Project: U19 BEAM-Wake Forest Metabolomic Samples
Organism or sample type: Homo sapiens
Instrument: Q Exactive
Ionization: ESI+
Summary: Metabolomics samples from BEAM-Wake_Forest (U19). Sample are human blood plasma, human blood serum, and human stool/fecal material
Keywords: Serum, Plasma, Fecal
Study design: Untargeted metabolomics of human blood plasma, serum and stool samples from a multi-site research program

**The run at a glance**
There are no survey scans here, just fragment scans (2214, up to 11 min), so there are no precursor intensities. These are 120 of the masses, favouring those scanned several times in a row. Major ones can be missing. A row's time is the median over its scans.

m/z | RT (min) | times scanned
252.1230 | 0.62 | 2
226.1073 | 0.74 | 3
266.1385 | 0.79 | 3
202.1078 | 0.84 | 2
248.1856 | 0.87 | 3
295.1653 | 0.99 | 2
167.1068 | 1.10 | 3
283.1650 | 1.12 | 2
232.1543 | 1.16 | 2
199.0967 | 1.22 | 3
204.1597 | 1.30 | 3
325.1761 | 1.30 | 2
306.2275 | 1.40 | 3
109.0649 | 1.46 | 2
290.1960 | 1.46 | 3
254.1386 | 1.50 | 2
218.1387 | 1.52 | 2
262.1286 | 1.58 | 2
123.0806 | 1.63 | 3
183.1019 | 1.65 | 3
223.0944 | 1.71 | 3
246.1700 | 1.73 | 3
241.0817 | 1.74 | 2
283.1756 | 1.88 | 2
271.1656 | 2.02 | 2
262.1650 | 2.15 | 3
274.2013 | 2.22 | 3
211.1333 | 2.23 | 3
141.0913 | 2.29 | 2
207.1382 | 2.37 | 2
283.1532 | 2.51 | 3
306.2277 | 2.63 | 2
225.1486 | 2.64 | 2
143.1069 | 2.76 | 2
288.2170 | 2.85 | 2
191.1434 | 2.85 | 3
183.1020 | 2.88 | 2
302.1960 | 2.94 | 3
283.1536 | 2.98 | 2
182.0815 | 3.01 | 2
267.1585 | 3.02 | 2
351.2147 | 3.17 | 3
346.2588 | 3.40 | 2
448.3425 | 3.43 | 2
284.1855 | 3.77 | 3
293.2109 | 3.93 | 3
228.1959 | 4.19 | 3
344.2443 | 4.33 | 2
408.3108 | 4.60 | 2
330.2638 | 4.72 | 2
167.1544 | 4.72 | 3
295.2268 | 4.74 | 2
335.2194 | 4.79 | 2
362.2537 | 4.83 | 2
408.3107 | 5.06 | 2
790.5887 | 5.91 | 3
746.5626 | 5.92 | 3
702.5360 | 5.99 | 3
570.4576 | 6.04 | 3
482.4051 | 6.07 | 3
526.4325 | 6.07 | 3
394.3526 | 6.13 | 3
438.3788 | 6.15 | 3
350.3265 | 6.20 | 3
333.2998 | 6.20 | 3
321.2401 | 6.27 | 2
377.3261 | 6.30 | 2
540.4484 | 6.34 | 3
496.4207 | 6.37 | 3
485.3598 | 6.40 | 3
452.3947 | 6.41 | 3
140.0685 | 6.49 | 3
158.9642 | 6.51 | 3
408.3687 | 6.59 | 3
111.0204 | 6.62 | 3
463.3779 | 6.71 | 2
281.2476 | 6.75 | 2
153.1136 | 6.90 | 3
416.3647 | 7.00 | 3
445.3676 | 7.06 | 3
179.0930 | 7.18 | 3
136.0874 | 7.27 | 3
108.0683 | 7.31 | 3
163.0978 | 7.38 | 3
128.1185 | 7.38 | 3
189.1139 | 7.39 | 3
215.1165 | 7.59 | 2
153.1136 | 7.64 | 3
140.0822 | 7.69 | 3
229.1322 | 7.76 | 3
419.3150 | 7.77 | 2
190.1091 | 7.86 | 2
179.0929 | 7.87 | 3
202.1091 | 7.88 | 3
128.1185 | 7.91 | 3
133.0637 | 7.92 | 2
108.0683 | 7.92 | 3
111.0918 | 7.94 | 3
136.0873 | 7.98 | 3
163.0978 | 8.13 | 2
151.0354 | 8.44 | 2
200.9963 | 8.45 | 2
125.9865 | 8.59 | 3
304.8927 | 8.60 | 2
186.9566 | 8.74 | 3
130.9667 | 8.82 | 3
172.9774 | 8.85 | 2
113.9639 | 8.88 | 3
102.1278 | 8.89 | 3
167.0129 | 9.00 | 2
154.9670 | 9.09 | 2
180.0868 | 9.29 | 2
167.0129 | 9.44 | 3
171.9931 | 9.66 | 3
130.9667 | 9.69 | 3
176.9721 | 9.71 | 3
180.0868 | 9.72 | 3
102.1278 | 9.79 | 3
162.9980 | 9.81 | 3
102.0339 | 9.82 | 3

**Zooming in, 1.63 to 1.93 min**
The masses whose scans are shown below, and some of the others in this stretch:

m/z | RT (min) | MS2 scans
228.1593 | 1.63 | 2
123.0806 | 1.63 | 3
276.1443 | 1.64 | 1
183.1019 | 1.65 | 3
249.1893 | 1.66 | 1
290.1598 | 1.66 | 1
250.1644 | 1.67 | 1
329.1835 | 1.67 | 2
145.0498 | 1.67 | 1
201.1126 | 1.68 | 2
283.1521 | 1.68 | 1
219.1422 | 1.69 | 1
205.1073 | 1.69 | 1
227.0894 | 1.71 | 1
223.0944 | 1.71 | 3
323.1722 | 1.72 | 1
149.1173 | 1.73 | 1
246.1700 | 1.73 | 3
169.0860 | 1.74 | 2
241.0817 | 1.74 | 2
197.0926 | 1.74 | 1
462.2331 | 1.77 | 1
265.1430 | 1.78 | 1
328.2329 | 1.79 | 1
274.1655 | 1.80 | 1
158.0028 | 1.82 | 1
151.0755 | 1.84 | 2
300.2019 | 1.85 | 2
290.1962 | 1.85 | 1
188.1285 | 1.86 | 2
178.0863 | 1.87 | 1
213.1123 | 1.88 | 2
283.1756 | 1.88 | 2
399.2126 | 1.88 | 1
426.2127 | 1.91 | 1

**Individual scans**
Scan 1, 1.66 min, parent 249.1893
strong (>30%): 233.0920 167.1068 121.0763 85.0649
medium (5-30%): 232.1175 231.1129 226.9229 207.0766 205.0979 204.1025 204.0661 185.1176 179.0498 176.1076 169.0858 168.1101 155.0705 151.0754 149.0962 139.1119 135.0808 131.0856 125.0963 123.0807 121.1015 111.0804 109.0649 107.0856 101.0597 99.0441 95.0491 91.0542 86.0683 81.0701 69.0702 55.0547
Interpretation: Unknown.

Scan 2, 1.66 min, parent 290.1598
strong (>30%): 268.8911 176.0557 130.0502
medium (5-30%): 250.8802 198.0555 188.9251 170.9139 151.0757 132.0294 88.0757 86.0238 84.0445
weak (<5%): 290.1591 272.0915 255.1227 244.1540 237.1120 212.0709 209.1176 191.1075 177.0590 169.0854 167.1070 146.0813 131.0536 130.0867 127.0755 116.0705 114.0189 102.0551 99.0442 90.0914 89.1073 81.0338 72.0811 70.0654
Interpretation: Ion formula probably C13H24NO6+.

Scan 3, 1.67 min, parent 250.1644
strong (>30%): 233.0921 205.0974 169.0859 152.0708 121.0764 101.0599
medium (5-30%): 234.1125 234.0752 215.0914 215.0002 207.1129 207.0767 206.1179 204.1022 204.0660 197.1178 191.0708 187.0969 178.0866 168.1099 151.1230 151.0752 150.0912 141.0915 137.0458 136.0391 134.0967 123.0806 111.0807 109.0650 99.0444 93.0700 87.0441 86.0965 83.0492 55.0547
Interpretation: Ion formula probably C11H24NO5+. Another ion of the same compound would help confirm this.

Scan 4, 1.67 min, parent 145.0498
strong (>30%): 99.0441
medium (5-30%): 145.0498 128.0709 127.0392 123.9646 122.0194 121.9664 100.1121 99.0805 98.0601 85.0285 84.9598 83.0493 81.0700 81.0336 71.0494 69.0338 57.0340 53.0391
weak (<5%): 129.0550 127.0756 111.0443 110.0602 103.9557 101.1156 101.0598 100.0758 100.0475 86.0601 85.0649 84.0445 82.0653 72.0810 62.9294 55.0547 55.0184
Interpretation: Ion formula C6H9O4+; adduct and structure open.

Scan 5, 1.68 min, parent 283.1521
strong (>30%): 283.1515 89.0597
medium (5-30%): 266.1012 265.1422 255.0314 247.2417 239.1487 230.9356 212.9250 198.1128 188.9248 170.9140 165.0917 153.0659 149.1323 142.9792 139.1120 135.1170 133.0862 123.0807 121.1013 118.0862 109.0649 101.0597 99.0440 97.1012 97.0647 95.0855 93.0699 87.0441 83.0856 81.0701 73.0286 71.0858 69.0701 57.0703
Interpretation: Losses from the precursor: H2O to 265.1422. Small ions: 133.0862 C6H13O3+, 95.0855 C7H11+, 89.0597 C4H9O2+, 69.0701 C5H9+, 57.0703 C4H9+.

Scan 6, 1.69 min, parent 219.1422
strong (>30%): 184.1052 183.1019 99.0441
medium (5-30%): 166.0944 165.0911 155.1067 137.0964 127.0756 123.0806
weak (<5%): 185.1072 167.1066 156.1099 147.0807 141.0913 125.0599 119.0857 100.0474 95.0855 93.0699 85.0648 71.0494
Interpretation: Likely formula C10H16O4 ([M+NH4]+, ion C10H20NO4+). The selected precursor is its M+1 isotope peak.

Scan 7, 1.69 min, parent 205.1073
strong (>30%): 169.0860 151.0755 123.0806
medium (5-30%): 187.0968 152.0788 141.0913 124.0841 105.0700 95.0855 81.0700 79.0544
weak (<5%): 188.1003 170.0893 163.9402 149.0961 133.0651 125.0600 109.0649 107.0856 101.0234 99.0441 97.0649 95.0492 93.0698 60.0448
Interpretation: Likely formula C9H16O5 ([M+H]+, ion C9H17O5+).

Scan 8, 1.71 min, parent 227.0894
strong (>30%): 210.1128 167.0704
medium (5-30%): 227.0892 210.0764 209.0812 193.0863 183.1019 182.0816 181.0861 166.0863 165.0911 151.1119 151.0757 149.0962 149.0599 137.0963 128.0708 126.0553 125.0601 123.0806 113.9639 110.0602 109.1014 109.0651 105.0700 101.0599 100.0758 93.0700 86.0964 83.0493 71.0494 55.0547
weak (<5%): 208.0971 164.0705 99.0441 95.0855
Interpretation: Elutes with scan 7, and the two masses fit one molecule, C9H16O5, as [M+H]+ there and [M+Na]+ here. The ion is then C9H16NaO5+.

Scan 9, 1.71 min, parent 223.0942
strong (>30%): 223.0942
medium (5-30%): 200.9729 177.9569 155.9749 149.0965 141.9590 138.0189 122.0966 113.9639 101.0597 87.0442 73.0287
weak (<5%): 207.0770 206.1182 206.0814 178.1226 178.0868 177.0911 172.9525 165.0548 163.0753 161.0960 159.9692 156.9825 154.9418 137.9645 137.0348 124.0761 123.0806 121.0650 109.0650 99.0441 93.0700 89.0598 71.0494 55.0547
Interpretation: Ion formula probably C10H16NaO4+.

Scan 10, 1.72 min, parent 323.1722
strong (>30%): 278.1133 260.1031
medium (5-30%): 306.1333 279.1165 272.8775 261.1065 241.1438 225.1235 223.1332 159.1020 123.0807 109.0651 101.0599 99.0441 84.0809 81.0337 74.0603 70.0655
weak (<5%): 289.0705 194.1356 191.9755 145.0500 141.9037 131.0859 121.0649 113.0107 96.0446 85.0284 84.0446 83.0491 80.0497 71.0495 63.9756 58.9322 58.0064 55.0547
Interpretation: Small ions: 109.0651 C7H9O+, 99.0441 C5H7O2+, 84.0809 C5H10N+, 74.0603 C3H8NO+, 70.0655 C4H8N+.

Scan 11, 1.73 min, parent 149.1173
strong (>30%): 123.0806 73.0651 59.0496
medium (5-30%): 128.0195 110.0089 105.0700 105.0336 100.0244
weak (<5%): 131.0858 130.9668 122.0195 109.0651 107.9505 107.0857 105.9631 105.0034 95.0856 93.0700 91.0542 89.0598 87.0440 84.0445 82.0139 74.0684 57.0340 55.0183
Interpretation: Likely formula C7H16O3 ([M+H]+, ion C7H17O3+).

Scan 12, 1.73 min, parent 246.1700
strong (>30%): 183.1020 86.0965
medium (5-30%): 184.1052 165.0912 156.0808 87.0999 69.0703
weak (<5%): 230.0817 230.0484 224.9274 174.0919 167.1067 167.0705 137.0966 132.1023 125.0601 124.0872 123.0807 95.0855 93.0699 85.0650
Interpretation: Ion formula C12H24NO4+; adduct and structure open. Class: Carboxylic acids and derivatives.

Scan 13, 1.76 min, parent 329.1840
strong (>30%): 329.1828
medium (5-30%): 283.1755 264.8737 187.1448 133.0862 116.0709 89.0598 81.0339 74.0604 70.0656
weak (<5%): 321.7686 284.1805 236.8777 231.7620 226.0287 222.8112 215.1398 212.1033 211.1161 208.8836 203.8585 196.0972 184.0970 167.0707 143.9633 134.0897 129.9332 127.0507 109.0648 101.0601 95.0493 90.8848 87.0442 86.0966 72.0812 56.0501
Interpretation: Small ions: 133.0862 C6H13O3+, 116.0709 C5H10NO2+, 89.0598 C4H9O2+, 74.0604 C3H8NO+, 70.0656 C4H8N+.

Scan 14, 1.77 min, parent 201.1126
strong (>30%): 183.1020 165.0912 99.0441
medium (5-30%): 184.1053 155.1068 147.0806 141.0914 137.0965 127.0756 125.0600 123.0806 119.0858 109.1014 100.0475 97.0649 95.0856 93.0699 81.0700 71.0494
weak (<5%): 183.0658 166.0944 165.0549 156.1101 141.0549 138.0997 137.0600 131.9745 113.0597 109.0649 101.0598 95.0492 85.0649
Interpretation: Likely formula C10H16O4 ([M+H]+, ion C10H17O4+).
Ranked candidates for C10H16O4 [M+H]+: 31% 6,9-dioxo-decanoic acid, CC(=O)CCC(=O)CCCCC(=O)O | 69% something else

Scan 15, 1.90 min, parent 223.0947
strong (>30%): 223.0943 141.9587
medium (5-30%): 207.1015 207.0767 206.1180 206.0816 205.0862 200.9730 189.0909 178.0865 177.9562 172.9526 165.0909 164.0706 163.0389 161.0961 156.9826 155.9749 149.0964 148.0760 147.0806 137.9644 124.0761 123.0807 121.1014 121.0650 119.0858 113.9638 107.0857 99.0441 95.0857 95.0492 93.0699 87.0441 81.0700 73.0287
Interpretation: Elutes with scan 14, and the two masses fit one molecule, C10H16O4, as [M+H]+ there and [M+Na]+ here. That would make the ion C10H16NaO4+.

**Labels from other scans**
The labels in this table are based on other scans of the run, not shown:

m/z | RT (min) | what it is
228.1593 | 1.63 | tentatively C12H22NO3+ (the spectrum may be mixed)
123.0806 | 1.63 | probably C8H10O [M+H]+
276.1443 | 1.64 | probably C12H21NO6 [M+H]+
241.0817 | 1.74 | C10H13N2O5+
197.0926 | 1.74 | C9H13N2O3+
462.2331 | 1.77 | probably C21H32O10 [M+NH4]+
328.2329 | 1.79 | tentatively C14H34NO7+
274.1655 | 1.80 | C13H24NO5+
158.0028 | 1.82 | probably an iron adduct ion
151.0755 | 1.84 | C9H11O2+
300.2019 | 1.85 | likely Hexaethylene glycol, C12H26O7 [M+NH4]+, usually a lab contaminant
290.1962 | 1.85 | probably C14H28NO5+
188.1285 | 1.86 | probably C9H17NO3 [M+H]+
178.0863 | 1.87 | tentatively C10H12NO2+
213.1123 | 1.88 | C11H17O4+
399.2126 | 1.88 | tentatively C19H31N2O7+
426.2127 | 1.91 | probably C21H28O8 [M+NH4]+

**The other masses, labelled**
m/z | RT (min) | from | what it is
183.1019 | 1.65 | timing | probably [M+H-H2O]+ of the molecule that gives 201.1126 (C10H16O4)
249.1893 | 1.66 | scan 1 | no label
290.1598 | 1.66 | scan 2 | tentatively C13H24NO6+
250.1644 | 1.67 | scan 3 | tentatively C11H24NO5+
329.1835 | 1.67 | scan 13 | no label
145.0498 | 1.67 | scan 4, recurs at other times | C6H9O4+ (perhaps background, or a peak's tail)
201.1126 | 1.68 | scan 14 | probably C10H16O4 [M+H]+
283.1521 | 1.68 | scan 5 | no label
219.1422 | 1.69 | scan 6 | perhaps an isotope peak of C10H20NO4+
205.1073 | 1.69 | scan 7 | probably C9H16O5 [M+H]+
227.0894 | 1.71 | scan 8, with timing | probably [M+Na]+ of the molecule that gives 205.1073 (C9H16O5)
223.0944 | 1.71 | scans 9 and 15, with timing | probably [M+Na]+ of the molecule that gives 201.1126 (C10H16O4)
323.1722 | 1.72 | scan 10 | no label
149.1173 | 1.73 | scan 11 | probably C7H16O3 [M+H]+
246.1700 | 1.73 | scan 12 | C12H24NO4+
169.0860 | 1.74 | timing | probably [M+H-2H2O]+ of the molecule that gives 205.1073 (C9H16O5)
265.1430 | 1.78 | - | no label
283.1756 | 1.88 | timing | probably [M+H]+ of the molecule that gives 300.2019 (likely Hexaethylene glycol), usually a lab contaminant

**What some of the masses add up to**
- At 1.68 min, 3 masses probably come from one molecule, C10H16O4: 201.1126 [M+H]+, 223.0944 [M+Na]+ and 183.1019 [M+H-H2O]+.
- At 1.69 min, 3 masses probably come from one molecule, C9H16O5: 205.1073 [M+H]+, 227.0894 [M+Na]+ and 169.0860 [M+H-2H2O]+.
- At 1.85 min, 2 masses probably come from one molecule, likely Hexaethylene glycol (C12H26O7), usually a lab contaminant: 300.2019 [M+NH4]+ and 283.1756 [M+H]+.